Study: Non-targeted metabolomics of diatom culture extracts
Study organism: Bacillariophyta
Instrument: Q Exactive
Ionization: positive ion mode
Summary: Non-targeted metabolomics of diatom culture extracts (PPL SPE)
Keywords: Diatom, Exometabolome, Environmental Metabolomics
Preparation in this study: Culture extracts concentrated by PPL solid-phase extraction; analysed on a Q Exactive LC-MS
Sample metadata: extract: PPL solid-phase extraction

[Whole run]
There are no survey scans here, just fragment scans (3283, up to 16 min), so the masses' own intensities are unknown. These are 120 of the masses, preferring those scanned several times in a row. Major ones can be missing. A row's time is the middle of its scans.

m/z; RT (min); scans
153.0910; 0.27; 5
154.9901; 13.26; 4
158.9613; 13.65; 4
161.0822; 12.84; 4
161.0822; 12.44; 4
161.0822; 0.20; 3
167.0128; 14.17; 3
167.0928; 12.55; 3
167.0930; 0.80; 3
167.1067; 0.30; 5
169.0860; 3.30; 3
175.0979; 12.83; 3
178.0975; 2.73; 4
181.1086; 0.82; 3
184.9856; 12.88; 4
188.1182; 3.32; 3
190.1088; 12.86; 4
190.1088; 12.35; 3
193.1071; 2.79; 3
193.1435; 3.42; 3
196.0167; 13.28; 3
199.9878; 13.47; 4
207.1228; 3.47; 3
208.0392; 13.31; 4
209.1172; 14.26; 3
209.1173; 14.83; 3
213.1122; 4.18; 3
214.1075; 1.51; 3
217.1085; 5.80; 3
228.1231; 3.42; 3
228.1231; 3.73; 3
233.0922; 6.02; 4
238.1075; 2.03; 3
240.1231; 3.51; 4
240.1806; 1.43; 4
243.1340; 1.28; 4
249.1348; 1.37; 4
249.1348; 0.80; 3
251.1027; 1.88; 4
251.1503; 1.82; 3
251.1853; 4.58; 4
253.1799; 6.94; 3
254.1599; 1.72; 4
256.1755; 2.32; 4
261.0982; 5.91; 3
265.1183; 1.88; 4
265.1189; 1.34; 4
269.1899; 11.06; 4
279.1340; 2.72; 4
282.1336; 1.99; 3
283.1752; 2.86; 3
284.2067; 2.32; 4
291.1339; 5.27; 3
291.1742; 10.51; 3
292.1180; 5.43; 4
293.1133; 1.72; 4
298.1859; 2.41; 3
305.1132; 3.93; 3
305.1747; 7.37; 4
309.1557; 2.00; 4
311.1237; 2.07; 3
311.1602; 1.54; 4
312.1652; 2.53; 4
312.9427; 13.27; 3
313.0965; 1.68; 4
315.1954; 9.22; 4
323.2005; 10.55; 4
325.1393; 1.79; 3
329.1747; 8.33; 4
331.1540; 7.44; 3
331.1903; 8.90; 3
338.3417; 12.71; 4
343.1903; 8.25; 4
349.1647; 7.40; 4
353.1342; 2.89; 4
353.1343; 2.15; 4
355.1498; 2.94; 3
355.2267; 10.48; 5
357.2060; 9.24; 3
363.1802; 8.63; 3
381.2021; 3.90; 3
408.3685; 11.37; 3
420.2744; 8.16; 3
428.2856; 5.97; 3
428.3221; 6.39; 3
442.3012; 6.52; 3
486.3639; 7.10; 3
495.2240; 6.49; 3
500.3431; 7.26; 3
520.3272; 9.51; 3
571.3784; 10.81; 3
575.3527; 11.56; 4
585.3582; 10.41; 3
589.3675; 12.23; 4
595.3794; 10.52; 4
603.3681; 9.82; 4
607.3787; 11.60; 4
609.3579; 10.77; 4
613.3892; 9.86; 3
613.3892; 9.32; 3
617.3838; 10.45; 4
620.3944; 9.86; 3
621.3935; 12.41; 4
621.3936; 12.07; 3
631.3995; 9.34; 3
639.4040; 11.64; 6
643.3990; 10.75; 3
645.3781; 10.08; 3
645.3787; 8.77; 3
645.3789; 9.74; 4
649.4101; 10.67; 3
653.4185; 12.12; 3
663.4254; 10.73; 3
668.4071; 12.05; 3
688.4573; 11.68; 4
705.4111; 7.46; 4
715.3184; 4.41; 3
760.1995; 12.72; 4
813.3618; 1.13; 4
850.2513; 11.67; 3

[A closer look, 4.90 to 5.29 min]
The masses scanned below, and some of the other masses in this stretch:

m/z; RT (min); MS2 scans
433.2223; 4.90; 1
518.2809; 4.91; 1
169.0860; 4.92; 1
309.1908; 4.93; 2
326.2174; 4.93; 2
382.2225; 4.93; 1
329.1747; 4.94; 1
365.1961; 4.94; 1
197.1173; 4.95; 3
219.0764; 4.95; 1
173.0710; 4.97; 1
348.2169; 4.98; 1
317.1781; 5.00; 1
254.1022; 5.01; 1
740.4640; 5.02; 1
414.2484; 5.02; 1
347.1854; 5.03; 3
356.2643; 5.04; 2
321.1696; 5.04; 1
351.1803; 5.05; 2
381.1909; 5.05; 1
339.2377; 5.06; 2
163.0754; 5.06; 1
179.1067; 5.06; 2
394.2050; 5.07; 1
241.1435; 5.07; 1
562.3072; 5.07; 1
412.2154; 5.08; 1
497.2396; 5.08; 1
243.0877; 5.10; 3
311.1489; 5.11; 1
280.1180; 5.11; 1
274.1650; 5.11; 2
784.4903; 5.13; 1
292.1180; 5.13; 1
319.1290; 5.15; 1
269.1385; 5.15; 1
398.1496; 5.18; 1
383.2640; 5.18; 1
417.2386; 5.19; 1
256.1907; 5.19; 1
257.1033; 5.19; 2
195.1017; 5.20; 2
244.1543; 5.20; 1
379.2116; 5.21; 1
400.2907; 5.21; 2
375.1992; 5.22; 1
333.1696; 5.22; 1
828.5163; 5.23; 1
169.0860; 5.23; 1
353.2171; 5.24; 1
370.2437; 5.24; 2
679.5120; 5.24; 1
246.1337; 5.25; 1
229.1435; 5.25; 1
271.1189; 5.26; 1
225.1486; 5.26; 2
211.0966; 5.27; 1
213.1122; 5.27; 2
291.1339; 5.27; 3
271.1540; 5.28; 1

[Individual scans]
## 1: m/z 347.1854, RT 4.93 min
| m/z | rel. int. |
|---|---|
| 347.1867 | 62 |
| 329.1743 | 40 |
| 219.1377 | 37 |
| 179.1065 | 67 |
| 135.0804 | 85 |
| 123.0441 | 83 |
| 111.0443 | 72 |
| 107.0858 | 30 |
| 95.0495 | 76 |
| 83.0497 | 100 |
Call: Ion formula C20H27O5+; adduct and structure open. (p = 1.00).
Annotated peaks:
83.0497 C5H7O+
95.0495 C6H7O+
107.0858 C8H11+
111.0443 C6H7O2+
123.0441 C7H7O2+
179.1065 C11H15O2+
219.1377 C14H19O2+
329.1743 C20H25O4+ loss of H2O
347.1867 C20H27O5+ (precursor)

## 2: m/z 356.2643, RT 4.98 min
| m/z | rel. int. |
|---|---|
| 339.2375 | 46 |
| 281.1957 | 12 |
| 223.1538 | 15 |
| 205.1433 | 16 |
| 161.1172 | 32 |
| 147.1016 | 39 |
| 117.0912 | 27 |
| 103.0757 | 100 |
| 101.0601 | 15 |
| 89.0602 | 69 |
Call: Likely formula C16H34O7 ([M+NH4]+, ion C16H38NO7+). (p = 0.98). Likely class: Organooxygen compounds.
Annotated peaks:
89.0602 C4H9O2+
101.0601 C5H9O2+
103.0757 C5H11O2+
117.0912 C6H13O2+
147.1016 C7H15O3+
161.1172 C8H17O3+
223.1538 C10H23O5+
281.1957 C13H29O6+ loss of C3H9NO
339.2375 C16H35O7+ loss of NH3
Chance of each structure for C16H34O7 [M+NH4]+:
OCCCOCCCOCCCOCCCOCCOCCO (in silico), p=0.07
CC(O)COC(C)COC(C)COC(C)COCCOCCO, p=0.04
other, p=0.89

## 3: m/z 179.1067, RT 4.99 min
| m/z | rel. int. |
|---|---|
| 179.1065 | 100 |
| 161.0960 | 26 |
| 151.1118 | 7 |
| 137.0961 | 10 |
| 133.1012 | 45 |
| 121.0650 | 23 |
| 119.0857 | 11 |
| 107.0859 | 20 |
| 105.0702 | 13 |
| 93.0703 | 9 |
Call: Ion formula C11H15O2+; adduct and structure open. (p = 1.00).
Annotated peaks:
93.0703 C7H9+ loss of C4H6O2
105.0702 C8H9+ loss of C3H6O2
107.0859 C8H11+ loss of C3H4O2
119.0857 C9H11+ loss of C2H4O2
121.0650 C8H9O+ loss of C3H6O
137.0961 C9H13O+ loss of C2H2O
151.1118 C10H15O+ loss of CO
161.0960 C11H13O+ loss of H2O
179.1065 C11H15O2+ (precursor)

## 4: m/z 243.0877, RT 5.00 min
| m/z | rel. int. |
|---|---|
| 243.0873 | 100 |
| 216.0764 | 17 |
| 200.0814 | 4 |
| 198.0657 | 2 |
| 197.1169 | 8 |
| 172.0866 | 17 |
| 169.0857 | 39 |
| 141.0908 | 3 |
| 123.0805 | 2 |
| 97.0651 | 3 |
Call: Ion formula C12H11N4O2+; adduct and structure open.

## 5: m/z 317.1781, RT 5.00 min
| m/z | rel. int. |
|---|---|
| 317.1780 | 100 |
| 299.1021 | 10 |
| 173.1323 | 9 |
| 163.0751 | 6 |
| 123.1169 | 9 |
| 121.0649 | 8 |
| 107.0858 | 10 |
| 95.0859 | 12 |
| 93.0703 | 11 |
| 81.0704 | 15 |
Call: Tentative formulas, best first: C16H29O4S+, score 0.83. Top candidate: [M+H]+ of C16H28O4S. Under C16H29O4S+: assigned ions: 173.1323 C13H17+, 163.0751 C10H11O2+, 123.1169 C9H15+, 121.0649 C8H9O+, 107.0858 C8H11+, 95.0859 C7H11+, 93.0703 C7H9+, 81.0704 C6H9+.

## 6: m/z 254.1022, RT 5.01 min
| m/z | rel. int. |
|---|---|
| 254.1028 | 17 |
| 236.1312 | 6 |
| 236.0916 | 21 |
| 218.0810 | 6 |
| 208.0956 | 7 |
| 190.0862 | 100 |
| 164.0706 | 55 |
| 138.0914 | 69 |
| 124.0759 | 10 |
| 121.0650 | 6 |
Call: Likely formula C12H15NO5 ([M+H]+, ion C12H16NO5+). (p = 0.86).
Annotated peaks:
121.0650 C8H9O+
124.0759 C7H10NO+
138.0914 C8H12NO+
164.0706 C9H10NO2+ loss of C3H6O3
190.0862 C11H12NO2+ loss of CH2O2 + H2O
218.0810 C12H12NO3+ loss of 2 H2O
236.0916 C12H14NO4+ loss of H2O
254.1028 C12H16NO5+ (precursor)

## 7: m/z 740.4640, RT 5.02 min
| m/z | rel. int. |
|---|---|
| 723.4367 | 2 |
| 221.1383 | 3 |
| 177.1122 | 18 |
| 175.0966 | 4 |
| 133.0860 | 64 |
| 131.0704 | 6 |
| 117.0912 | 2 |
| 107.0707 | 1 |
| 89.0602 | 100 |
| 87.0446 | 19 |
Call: [M+NH4]+ of C32H66O17, probably HO-PEG16-OH, OCCOCCOCCOCCOCCOCCOCCOCCOCCOCCOCCOCCOCCOCCOCCOCCO. (p = 0.84).
Annotated peaks:
87.0446 C4H7O2+
89.0602 C4H9O2+ from *CCOCCO
131.0704 C6H11O3+
177.1122 C8H17O4+ from *CCOCCOCCOCCO
Chance of each structure for C32H66O17 [M+NH4]+:
HO-PEG16-OH, OCCOCCOCCOCCOCCOCCOCCOCCOCCOCCOCCOCCOCCOCCOCCOCCO, p=0.84
other, p=0.16

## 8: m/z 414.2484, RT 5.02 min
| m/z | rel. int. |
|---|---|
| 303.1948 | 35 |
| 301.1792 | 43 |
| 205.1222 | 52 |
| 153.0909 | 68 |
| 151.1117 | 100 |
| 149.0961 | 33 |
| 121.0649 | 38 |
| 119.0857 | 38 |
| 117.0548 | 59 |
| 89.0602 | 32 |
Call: Likely formula C21H32O7 ([M+NH4]+, ion C21H36NO7+). (p = 0.98).
Annotated peaks:
89.0602 C4H9O2+
117.0548 C5H9O3+
119.0857 C9H11+
121.0649 C8H9O+
151.1117 C10H15O+
153.0909 C9H13O2+
205.1222 C13H17O2+
301.1792 C19H25O3+
303.1948 C19H27O3+

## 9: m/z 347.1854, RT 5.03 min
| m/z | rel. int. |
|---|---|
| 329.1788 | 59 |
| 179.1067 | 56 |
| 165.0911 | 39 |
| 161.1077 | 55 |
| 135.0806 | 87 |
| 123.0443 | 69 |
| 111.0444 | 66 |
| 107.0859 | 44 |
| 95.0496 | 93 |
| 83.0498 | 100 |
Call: Small ions: 161.1077 C10H13N2+, 123.0443 C7H7O2+, 111.0444 C6H7O2+, 107.0859 C8H11+, 95.0496 C6H7O+.

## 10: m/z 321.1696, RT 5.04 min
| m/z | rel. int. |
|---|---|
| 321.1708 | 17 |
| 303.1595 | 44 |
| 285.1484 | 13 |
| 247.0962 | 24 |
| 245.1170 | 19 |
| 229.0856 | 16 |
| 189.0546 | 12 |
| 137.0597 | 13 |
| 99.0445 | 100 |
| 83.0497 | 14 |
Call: Ion formula C18H25O5+; adduct and structure open. May be an in-source fragment. (p = 1.00).
Annotated peaks:
83.0497 C5H7O+
99.0445 C5H7O2+
137.0597 C8H9O2+
189.0546 C11H9O3+
245.1170 C15H17O3+ loss of C3H8O2
247.0962 C14H15O4+ loss of C4H10O
285.1484 C18H21O3+ loss of 2 H2O
303.1595 C18H23O4+ loss of H2O
321.1708 C18H25O5+ (precursor)

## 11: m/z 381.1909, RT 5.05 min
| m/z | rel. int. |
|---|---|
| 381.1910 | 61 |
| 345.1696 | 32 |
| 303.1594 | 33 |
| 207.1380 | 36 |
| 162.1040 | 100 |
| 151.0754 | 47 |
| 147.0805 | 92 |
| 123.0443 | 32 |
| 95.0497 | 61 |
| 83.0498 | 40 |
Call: Likely formula C20H28O7 ([M+H]+, ion C20H29O7+). (p = 0.91).
Annotated peaks:
83.0498 C5H7O+
95.0497 C6H7O+
123.0443 C7H7O2+
147.0805 C10H11O+
151.0754 C9H11O2+
162.1040 C11H14O+•
207.1380 C13H19O2+
303.1594 C18H23O4+ loss of C2H6O3
345.1696 C20H25O5+ loss of 2 H2O
381.1910 C20H29O7+ (precursor)

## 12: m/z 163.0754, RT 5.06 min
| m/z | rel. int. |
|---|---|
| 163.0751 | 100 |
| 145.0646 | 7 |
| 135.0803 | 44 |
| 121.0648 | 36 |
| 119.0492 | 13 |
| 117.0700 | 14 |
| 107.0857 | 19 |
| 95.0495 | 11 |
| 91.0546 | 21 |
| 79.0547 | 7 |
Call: Ion formula C10H11O2+; adduct and structure open. (p = 1.00).
Annotated peaks:
79.0547 C6H7+ loss of C4H4O2
91.0546 C7H7+ loss of C3H4O2
95.0495 C6H7O+ loss of C4H4O
107.0857 C8H11+ loss of C2O2
117.0700 C9H9+ loss of CH2O2
119.0492 C8H7O+ loss of C2H4O
121.0648 C8H9O+ loss of C2H2O
145.0646 C10H9O+ loss of H2O
163.0751 C10H11O2+ (precursor)

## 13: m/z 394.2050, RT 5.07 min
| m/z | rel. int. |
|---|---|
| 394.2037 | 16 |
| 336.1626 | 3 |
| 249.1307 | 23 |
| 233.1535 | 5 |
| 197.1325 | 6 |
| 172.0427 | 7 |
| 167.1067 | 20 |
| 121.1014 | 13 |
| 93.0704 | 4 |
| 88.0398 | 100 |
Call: Best ion formula, uncertain: C21H32NO4S+. (p = 0.82).
Annotated peaks:
88.0398 C3H6NO2+
167.1067 C10H15O2+
172.0427 C7H10NO2S+
197.1325 C15H17+
233.1535 C15H21O2+
249.1307 C15H21OS+
394.2037 C21H32NO4S+ (precursor)

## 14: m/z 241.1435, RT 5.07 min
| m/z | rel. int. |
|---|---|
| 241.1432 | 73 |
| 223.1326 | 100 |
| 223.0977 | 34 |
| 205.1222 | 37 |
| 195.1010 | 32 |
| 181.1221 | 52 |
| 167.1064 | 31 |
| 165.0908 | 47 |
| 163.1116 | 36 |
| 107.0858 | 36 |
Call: Likely formula C13H20O4 ([M+H]+, ion C13H21O4+). (p = 0.93).
Annotated peaks:
107.0858 C8H11+
163.1116 C11H15O+ loss of C2H6O3
165.0908 C10H13O2+ loss of C3H8O2
167.1064 C10H15O2+ loss of C3H6O2
181.1221 C11H17O2+ loss of C2H4O2
195.1010 C11H15O3+ loss of C2H6O
205.1222 C13H17O2+ loss of 2 H2O
223.1326 C13H19O3+ loss of H2O
241.1432 C13H21O4+ (precursor)

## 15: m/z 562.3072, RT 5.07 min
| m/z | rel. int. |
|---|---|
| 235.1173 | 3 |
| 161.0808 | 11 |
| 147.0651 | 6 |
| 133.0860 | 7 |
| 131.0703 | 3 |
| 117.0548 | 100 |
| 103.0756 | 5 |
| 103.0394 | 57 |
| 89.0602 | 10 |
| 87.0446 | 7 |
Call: [M+NH4]+ of C23H44O14; best candidate, uncertain: COC(=O)COCCOCCOCCOCCOCCOCCOCCOCCOCCOCC(=O)O. (p = 0.63).
Annotated peaks:
87.0446 C4H7O2+
89.0602 C4H9O2+
103.0394 C4H7O3+
103.0756 C5H11O2+
117.0548 C5H9O3+
147.0651 C6H11O4+
161.0808 C7H13O4+
Chance of each structure for C23H44O14 [M+NH4]+:
COC(=O)COCCOCCOCCOCCOCCOCCOCCOCCOCCOCC(=O)O, p=0.63
other, p=0.37

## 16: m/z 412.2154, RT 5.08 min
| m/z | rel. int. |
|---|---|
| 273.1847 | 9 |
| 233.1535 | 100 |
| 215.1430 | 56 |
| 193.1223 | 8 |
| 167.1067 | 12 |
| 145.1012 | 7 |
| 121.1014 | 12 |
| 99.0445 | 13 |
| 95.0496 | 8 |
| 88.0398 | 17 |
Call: Likely formula C21H33NO5S ([M+H]+, ion C21H34NO5S+). (p = 0.86).
Annotated peaks:
88.0398 C3H6NO2+
95.0496 C6H7O+
99.0445 C5H7O2+
167.1067 C10H15O2+
193.1223 C12H17O2+
215.1430 C15H19O+
233.1535 C15H21O2+
273.1847 C18H25O2+

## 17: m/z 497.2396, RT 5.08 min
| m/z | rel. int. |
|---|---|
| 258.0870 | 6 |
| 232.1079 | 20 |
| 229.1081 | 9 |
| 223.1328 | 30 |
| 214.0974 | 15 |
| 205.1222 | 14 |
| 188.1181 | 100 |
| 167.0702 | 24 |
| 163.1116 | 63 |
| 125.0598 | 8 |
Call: Best ion formula, uncertain: C26H33N4O6+. (p = 0.51).
Annotated peaks:
125.0598 C7H9O2+
163.1116 C11H15O+
167.0702 C9H11O3+
188.1181 C11H14N3+
205.1222 C13H17O2+
214.0974 C12H12N3O+
223.1328 C13H19O3+
232.1079 C12H14N3O2+
258.0870 C13H12N3O3+

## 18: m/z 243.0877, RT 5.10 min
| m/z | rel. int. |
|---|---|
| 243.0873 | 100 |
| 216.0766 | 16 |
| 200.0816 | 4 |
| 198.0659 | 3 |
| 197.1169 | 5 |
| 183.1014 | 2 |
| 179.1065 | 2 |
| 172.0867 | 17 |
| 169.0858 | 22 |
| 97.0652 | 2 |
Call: Ion formula C12H11N4O2+; adduct and structure open. (p = 1.00).
Annotated peaks:
172.0867 C10H10N3+ loss of C2HNO2
198.0659 C11H8N3O+ loss of CH3NO
200.0816 C11H10N3O+ loss of HNCO
216.0766 C11H10N3O2+ loss of HCN
243.0873 C12H11N4O2+ (precursor)

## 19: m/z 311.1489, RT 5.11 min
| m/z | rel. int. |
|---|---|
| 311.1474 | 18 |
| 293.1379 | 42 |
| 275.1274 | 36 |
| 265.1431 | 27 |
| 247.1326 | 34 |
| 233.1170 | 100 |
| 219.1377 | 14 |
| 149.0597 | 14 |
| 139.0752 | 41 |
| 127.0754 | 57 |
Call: Likely formula C16H22O6 ([M+H]+, ion C16H23O6+). (p = 0.93).
Annotated peaks:
127.0754 C7H11O2+
139.0752 C8H11O2+
149.0597 C9H9O2+
219.1377 C14H19O2+ loss of C2H4O4
233.1170 C14H17O3+ loss of C2H6O3
247.1326 C15H19O3+ loss of CH2O2 + H2O
265.1431 C15H21O4+ loss of CH2O2
275.1274 C16H19O4+ loss of 2 H2O
293.1379 C16H21O5+ loss of H2O
311.1474 C16H23O6+ (precursor)

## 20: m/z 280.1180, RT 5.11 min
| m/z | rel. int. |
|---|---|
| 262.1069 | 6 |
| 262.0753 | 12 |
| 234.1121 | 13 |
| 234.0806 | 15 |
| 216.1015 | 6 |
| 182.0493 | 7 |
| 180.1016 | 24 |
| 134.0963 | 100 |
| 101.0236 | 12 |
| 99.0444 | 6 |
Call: Likely formula C14H17NO5 ([M+H]+, ion C14H18NO5+). (p = 1.00).
Annotated peaks:
99.0444 C5H7O2+
101.0236 C4H5O3+
134.0963 C9H12N+
180.1016 C10H14NO2+
216.1015 C13H14NO2+ loss of CH2O2 + H2O
234.1121 C13H16NO3+ loss of CH2O2
262.1069 C14H16NO4+ loss of H2O

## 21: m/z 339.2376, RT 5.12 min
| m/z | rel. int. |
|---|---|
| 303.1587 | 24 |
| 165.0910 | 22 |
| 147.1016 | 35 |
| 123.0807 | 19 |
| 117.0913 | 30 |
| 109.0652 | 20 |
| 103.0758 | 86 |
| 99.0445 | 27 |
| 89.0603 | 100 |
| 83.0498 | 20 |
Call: Comes out with scan 2, and the two masses fit one molecule, C16H34O7, as [M+NH4]+ there and [M+H]+ here. So this ion is probably C16H35O7+.
Annotated peaks:
83.0498 C5H7O+
89.0603 C4H9O2+
99.0445 C5H7O2+
103.0758 C5H11O2+
109.0652 C7H9O+
117.0913 C6H13O2+
147.1016 C7H15O3+
165.0910 C10H13O2+

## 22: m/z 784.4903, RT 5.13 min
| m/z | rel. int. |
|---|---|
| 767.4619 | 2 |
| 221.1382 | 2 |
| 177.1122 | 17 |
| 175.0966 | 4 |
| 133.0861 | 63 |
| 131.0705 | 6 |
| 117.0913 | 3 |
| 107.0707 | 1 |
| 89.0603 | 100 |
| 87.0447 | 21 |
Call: [M+NH4]+ of C34H70O18, probably HO-PEG17-OH, OCCOCCOCCOCCOCCOCCOCCOCCOCCOCCOCCOCCOCCOCCOCCOCCOCCO. (p = 0.87).
Annotated peaks:
87.0447 C4H7O2+
89.0603 C4H9O2+ from *CCOCCO
131.0705 C6H11O3+
177.1122 C8H17O4+ from *CCOCCOCCOCCO
Chance of each structure for C34H70O18 [M+NH4]+:
HO-PEG17-OH, OCCOCCOCCOCCOCCOCCOCCOCCOCCOCCOCCOCCOCCOCCOCCOCCOCCO, p=0.87
other, p=0.13

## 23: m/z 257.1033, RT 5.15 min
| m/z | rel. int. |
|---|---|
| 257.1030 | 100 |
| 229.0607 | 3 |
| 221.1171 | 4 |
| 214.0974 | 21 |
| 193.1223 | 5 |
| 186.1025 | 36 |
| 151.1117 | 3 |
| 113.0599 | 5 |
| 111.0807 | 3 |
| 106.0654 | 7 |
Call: [M+H]+ of C13H12N4O2; a weak lead is Lumiflavin, Cc1cc2nc3c(O)nc(=O)nc-3n(C)c2cc1C or something close to it. (p = 0.52).
Annotated peaks:
106.0654 C7H8N+
113.0599 C6H9O2+
186.1025 C11H12N3+ loss of C2HNO2
214.0974 C12H12N3O+ loss of HNCO
257.1030 C13H13N4O2+ (precursor)
Chance of each structure for C13H12N4O2 [M+H]+:
Lumiflavin, Cc1cc2nc3c(O)nc(=O)nc-3n(C)c2cc1C, p=0.33
other, p=0.67

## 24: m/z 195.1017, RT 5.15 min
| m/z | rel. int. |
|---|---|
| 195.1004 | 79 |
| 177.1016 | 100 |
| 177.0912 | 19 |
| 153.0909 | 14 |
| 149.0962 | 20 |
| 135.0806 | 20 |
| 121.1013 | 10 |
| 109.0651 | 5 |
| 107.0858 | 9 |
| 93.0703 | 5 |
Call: Likely formula C11H14O3 ([M+H]+, ion C11H15O3+).

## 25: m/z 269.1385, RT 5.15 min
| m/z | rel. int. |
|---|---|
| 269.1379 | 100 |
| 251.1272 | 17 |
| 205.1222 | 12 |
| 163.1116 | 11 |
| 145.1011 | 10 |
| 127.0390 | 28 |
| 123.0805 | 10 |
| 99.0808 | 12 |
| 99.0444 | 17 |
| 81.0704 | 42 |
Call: Ion formula C14H21O5+; adduct and structure open. (p = 1.00).
Annotated peaks:
81.0704 C6H9+
99.0444 C5H7O2+
99.0808 C6H11O+
127.0390 C6H7O3+
163.1116 C11H15O+
205.1222 C13H17O2+ loss of CH2O2 + H2O
251.1272 C14H19O4+ loss of H2O
269.1379 C14H21O5+ (precursor)

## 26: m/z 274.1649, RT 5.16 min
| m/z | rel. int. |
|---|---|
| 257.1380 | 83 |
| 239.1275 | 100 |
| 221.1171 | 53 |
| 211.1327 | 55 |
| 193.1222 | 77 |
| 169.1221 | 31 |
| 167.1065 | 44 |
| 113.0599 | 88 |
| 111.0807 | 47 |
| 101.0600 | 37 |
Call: Ion formula C13H24NO5+; adduct and structure open. (p = 1.00).
Annotated peaks:
101.0600 C5H9O2+
111.0807 C7H11O+
113.0599 C6H9O2+
167.1065 C10H15O2+
169.1221 C10H17O2+
193.1222 C12H17O2+
211.1327 C12H19O3+ loss of CH5NO2
221.1171 C13H17O3+ loss of 2 H2O + NH3
239.1275 C13H19O4+ loss of H2O + NH3
257.1380 C13H21O5+ loss of NH3

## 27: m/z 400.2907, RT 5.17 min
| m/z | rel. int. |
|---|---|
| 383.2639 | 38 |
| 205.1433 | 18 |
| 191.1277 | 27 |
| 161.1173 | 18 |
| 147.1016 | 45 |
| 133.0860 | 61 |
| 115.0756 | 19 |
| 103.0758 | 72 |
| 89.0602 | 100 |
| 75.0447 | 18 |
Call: Likely formula C18H38O8 ([M+NH4]+, ion C18H42NO8+). (p = 0.83).
Annotated peaks:
75.0447 C3H7O2+
89.0602 C4H9O2+
103.0758 C5H11O2+
115.0756 C6H11O2+
147.1016 C7H15O3+
161.1173 C8H17O3+
191.1277 C9H19O4+
205.1433 C10H21O4+
383.2639 C18H39O8+ loss of NH3

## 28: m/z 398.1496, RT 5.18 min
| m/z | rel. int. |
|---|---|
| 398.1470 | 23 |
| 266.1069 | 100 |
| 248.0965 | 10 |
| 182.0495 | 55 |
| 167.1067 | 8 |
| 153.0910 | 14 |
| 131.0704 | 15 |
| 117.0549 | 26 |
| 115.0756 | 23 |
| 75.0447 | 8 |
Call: Best ion formula, uncertain: C16H24N5O5S+. (p = 0.57).
Annotated peaks:
75.0447 C3H7O2+
115.0756 C6H11O2+
117.0549 C5H9O3+
131.0704 C6H11O3+
153.0910 C9H13O2+
167.1067 C10H15O2+
182.0495 C6H8N5S+
248.0965 C11H14N5S+
266.1069 C11H16N5OS+
398.1470 C16H24N5O5S+ (precursor)
Chance of each structure for C16H23N5O5S [M+H]+:
2-Methylthioribosyl-trans-zeatin, CSc1nc(NCC=C(C)CO)c2ncn(C3OC(CO)C(O)C3O)c2n1, p=0.29
CSc1nc(NC(O)C=C(C)C)c2ncn(C3OC(CO)C(O)C3O)c2n1, p=0.04
C=C(C)CC(O)Nc1nc(SC)nc2c1ncn2C1OC(CO)C(O)C1O, p=0.04
other, p=0.63

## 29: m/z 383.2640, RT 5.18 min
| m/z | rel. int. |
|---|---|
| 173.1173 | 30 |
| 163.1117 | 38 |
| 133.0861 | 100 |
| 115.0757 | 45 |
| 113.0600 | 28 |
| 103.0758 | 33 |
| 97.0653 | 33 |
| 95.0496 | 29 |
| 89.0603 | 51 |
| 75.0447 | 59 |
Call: Appears at about the same time as scan 27, and together they fit one molecule, C18H38O8, as [M+NH4]+ there and [M+H]+ here. The ion is then C18H39O8+.
Annotated peaks:
75.0447 C3H7O2+
89.0603 C4H9O2+
95.0496 C6H7O+
97.0653 C6H9O+
103.0758 C5H11O2+
113.0600 C6H9O2+
115.0757 C6H11O2+
163.1117 C11H15O+
173.1173 C9H17O3+

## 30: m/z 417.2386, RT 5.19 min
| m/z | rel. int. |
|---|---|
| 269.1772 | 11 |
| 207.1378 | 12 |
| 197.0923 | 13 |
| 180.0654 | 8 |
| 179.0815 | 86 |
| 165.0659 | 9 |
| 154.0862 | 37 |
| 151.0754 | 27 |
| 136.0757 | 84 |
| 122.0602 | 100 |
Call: Best ion formula, uncertain: C23H33N2O5+. (p = 0.51).
Annotated peaks:
122.0602 C7H8NO+
136.0757 C8H10NO+
151.0754 C9H11O2+
154.0862 C8H12NO2+
165.0659 C8H9N2O2+
179.0815 C9H11N2O2+
180.0654 C9H10NO3+
197.0923 C9H13N2O3+
207.1378 C13H19O2+
269.1772 C18H23NO+•

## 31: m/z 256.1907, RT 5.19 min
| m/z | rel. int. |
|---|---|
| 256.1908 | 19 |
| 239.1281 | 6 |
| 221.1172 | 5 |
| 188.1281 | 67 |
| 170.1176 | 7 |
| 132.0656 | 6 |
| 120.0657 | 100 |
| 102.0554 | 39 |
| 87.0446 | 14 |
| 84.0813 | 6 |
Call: Ion formula C14H26NO3+; adduct and structure open. (p = 0.99).
Annotated peaks:
84.0813 C5H10N+
87.0446 C4H7O2+
102.0554 C4H8NO2+
120.0657 C4H10NO3+
132.0656 C5H10NO3+
170.1176 C9H16NO2+ loss of C5H10O
188.1281 C9H18NO3+ loss of C5H8
256.1908 C14H26NO3+ (precursor)

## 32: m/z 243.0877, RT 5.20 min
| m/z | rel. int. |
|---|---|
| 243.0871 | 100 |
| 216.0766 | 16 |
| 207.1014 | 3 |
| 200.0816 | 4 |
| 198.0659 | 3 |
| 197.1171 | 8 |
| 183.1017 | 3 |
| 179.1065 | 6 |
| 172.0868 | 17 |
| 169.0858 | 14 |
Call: Likely lumichrome, Cc1cc2nc3[nH]c(=O)[nH]c(=O)c3nc2cc1C or a close isomer (C12H10N4O2, [M+H]+).

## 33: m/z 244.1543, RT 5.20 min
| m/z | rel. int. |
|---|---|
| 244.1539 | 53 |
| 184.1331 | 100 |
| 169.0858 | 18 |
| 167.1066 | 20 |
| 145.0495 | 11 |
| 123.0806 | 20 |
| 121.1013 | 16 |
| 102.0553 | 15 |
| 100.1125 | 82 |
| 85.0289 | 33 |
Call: Ion formula C12H22NO4+; adduct and structure open. (p = 1.00).
Annotated peaks:
85.0289 C4H5O2+
100.1125 C6H14N+
102.0553 C4H8NO2+
145.0495 C6H9O4+ loss of C6H13N
167.1066 C10H15O2+ loss of C2H7NO2
169.0858 C9H13O3+ loss of C3H9NO
184.1331 C10H18NO2+ loss of C2H4O2
244.1539 C12H22NO4+ (precursor)

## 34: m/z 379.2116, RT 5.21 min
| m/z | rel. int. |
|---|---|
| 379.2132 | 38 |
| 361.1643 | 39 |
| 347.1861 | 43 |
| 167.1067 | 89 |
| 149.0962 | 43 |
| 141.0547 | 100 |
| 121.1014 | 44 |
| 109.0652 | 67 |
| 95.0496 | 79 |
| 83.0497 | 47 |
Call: Ion formula C21H31O6+; adduct and structure open. (p = 0.99).
Annotated peaks:
83.0497 C5H7O+
95.0496 C6H7O+
109.0652 C7H9O+
141.0547 C7H9O3+
167.1067 C10H15O2+
347.1861 C20H27O5+ loss of CH4O
379.2132 C21H31O6+ (precursor)

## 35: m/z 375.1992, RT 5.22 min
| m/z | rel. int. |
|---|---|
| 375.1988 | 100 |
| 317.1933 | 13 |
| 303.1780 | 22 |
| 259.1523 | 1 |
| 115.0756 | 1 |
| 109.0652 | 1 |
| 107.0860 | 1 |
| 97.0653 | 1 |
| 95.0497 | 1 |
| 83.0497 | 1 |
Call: Likely formula C16H32O8 ([M+Na]+, ion C16H32NaO8+). (p = 0.96).
Annotated peaks:
95.0497 C6H7O+
259.1523 C11H24NaO5+
303.1780 C13H28NaO6+ loss of C3H4O2
317.1933 C14H30NaO6+ loss of C2H2O2
375.1988 C16H32NaO8+ (precursor)

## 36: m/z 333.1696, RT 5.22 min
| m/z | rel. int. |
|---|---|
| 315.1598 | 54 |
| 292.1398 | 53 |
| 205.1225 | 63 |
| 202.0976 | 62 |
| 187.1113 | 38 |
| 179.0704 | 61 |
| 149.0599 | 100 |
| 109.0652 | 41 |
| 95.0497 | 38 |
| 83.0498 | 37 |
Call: Mass differences fit H2O to 315.1598, C6H10O4 to 187.1113. Small ions: 109.0652 C7H9O+, 95.0497 C6H7O+.

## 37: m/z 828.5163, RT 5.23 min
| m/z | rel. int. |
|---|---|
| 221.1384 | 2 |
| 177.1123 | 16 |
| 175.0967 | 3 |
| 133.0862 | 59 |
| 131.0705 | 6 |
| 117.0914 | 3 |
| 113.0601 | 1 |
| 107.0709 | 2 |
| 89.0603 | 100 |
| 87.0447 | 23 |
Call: [M+NH4]+ of C36H74O19, probably OCCOCCOCCOCCOCCOCCOCCOCCOCCOCCOCCOCCOCCOCCOCCOCCOCCOCCO. (p = 0.70). Likely class: Organooxygen compounds.
Annotated peaks:
87.0447 C4H7O2+
89.0603 C4H9O2+ from *CCOCCO
131.0705 C6H11O3+
177.1123 C8H17O4+ from *CCOCCOCCOCCO
Chance of each structure for C36H74O19 [M+NH4]+:
OCCOCCOCCOCCOCCOCCOCCOCCOCCOCCOCCOCCOCCOCCOCCOCCOCCOCCO, p=0.70
other, p=0.30

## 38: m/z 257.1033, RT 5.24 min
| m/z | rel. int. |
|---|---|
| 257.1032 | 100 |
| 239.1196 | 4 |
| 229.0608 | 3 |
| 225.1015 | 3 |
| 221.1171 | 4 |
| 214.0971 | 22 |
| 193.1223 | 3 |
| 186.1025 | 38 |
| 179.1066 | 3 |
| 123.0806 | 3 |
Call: [M+H]+ of C13H12N4O2; a weak lead is Lumiflavin, Cc1cc2nc3c(O)nc(=O)nc-3n(C)c2cc1C or something close to it. (p = 0.52).
Annotated peaks:
186.1025 C11H12N3+ loss of C2HNO2
214.0971 C12H12N3O+ loss of HNCO
257.1032 C13H13N4O2+ (precursor)
Chance of each structure for C13H12N4O2 [M+H]+:
Lumiflavin, Cc1cc2nc3c(O)nc(=O)nc-3n(C)c2cc1C, p=0.34
other, p=0.66

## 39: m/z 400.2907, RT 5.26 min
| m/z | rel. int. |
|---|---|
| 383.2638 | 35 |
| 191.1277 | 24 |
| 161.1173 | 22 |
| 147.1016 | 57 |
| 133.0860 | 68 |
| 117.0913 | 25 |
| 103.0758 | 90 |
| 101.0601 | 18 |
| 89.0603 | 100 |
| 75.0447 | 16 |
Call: Likely formula C18H38O8 ([M+NH4]+, ion C18H42NO8+). (p = 0.84). Likely class: Organooxygen compounds.
Annotated peaks:
75.0447 C3H7O2+
89.0603 C4H9O2+
101.0601 C5H9O2+
103.0758 C5H11O2+
117.0913 C6H13O2+
147.1016 C7H15O3+
161.1173 C8H17O3+
191.1277 C9H19O4+
383.2638 C18H39O8+ loss of NH3

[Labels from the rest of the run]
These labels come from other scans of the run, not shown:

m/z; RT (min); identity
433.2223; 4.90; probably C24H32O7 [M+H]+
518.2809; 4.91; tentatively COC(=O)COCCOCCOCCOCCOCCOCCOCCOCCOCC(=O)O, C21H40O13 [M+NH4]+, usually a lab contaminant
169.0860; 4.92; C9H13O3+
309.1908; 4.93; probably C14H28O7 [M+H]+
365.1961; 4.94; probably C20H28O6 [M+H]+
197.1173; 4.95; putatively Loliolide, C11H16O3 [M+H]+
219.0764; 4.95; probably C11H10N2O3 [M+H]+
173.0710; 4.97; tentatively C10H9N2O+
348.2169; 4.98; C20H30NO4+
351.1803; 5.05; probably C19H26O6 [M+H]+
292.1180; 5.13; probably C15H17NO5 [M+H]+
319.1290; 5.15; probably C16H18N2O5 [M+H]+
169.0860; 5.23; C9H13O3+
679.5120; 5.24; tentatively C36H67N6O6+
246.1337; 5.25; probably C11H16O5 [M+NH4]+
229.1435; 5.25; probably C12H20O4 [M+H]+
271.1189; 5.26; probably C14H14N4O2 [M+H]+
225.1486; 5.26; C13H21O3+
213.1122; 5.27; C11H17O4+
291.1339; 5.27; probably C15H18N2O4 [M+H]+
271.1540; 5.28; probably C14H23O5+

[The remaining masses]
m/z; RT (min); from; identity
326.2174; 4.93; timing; probably [M+NH4]+ of the molecule that gives 309.1908 (C14H28O7)
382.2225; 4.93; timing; probably [M+NH4]+ of the molecule that gives 365.1961 (C20H28O6)
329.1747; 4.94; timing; probably [M+H-2H2O]+ of the molecule that gives 365.1961 (C20H28O6)
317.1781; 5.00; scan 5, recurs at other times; no label (perhaps background, or a peak's tail)
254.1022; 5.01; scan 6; probably C12H15NO5 [M+H]+
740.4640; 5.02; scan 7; likely HO-PEG16-OH, C32H66O17 [M+NH4]+, usually a lab contaminant
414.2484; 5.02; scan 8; probably C21H32O7 [M+NH4]+
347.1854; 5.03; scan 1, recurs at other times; C20H27O5+ (perhaps background, or a peak's tail)
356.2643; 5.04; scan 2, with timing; probably [M+NH4]+ of the molecule that gives 339.2377 (C16H34O7)
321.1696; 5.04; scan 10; C18H25O5+
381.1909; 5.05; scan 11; probably C20H28O7 [M+H]+
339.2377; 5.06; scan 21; probably C16H34O7 [M+H]+
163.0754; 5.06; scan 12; C10H11O2+
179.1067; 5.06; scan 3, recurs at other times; C11H15O2+ (perhaps background, or a peak's tail)
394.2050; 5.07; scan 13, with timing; probably [M+H-H2O]+ of the molecule that gives 412.2154 (C21H33NO5S)
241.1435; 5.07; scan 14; probably C13H20O4 [M+H]+
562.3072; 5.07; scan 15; tentatively COC(=O)COCCOCCOCCOCCOCCOCCOCCOCCOCCOCC(=O)O, C23H44O14 [M+NH4]+, usually a lab contaminant
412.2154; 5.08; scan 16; probably C21H33NO5S [M+H]+
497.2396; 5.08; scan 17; tentatively C26H33N4O6+
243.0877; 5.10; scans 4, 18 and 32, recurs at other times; likely lumichrome or an isomer, C12H10N4O2 [M+H]+ (perhaps background, or a peak's tail)
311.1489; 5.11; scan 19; probably C16H22O6 [M+H]+
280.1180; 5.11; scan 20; probably C14H17NO5 [M+H]+
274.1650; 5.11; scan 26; C13H24NO5+
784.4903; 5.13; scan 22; likely HO-PEG17-OH, C34H70O18 [M+NH4]+, usually a lab contaminant
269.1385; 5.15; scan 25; C14H21O5+
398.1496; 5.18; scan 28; tentatively C16H24N5O5S+
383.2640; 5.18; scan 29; probably C18H38O8 [M+H]+
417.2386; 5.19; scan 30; tentatively C23H33N2O5+
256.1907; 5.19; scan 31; C14H26NO3+
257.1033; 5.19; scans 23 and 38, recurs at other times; tentatively Lumiflavin or an isomer, C13H12N4O2 [M+H]+ (perhaps background, or a peak's tail)
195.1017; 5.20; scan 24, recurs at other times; probably C11H14O3 [M+H]+ (perhaps background, or a peak's tail)
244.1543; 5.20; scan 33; C12H22NO4+
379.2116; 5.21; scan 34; C21H31O6+
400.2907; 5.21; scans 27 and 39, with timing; probably [M+NH4]+ of the molecule that gives 383.2640 (C18H38O8)
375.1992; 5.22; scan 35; probably C16H32O8 [M+Na]+
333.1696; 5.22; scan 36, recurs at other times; no label (perhaps background, or a peak's tail)
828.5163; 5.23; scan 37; likely OCCOCCOCCOCCOCCOCCOCCOCCOCCOCCOCCOCCOCCOCCOCCOCCOCCOCCO, C36H74O19 [M+NH4]+, usually a lab contaminant
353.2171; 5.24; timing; probably [M+H]+ of the molecule that gives 375.1992 (C16H32O8)
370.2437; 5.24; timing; probably [M+NH4]+ of the molecule that gives 375.1992 (C16H32O8)
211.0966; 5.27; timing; probably [M+H-H2O]+ of the molecule that gives 246.1337 (C11H16O5)

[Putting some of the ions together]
- At 4.93 min, 2 masses probably come from one molecule, C14H28O7: 309.1908 [M+H]+ and 326.2174 [M+NH4]+.
- At 4.94 min, 3 masses probably come from one molecule, C20H28O6: 365.1961 [M+H]+, 382.2225 [M+NH4]+ and 329.1747 [M+H-2H2O]+.
- At 5.06 min, 2 masses probably come from one molecule, C16H34O7: 339.2377 [M+H]+ and 356.2643 [M+NH4]+.
- At 5.08 min, 2 masses probably come from one molecule, C21H33NO5S: 412.2154 [M+H]+ and 394.2050 [M+H-H2O]+.
- At 5.18 min, 2 masses probably come from one molecule, C18H38O8: 383.2640 [M+H]+ and 400.2907 [M+NH4]+.
- At 5.22 min, 3 masses probably come from one molecule, C16H32O8: 375.1992 [M+Na]+, 353.2171 [M+H]+ and 370.2437 [M+NH4]+.
- At 5.25 min, 2 masses probably come from one molecule, C11H16O5: 246.1337 [M+NH4]+ and 211.0966 [M+H-H2O]+.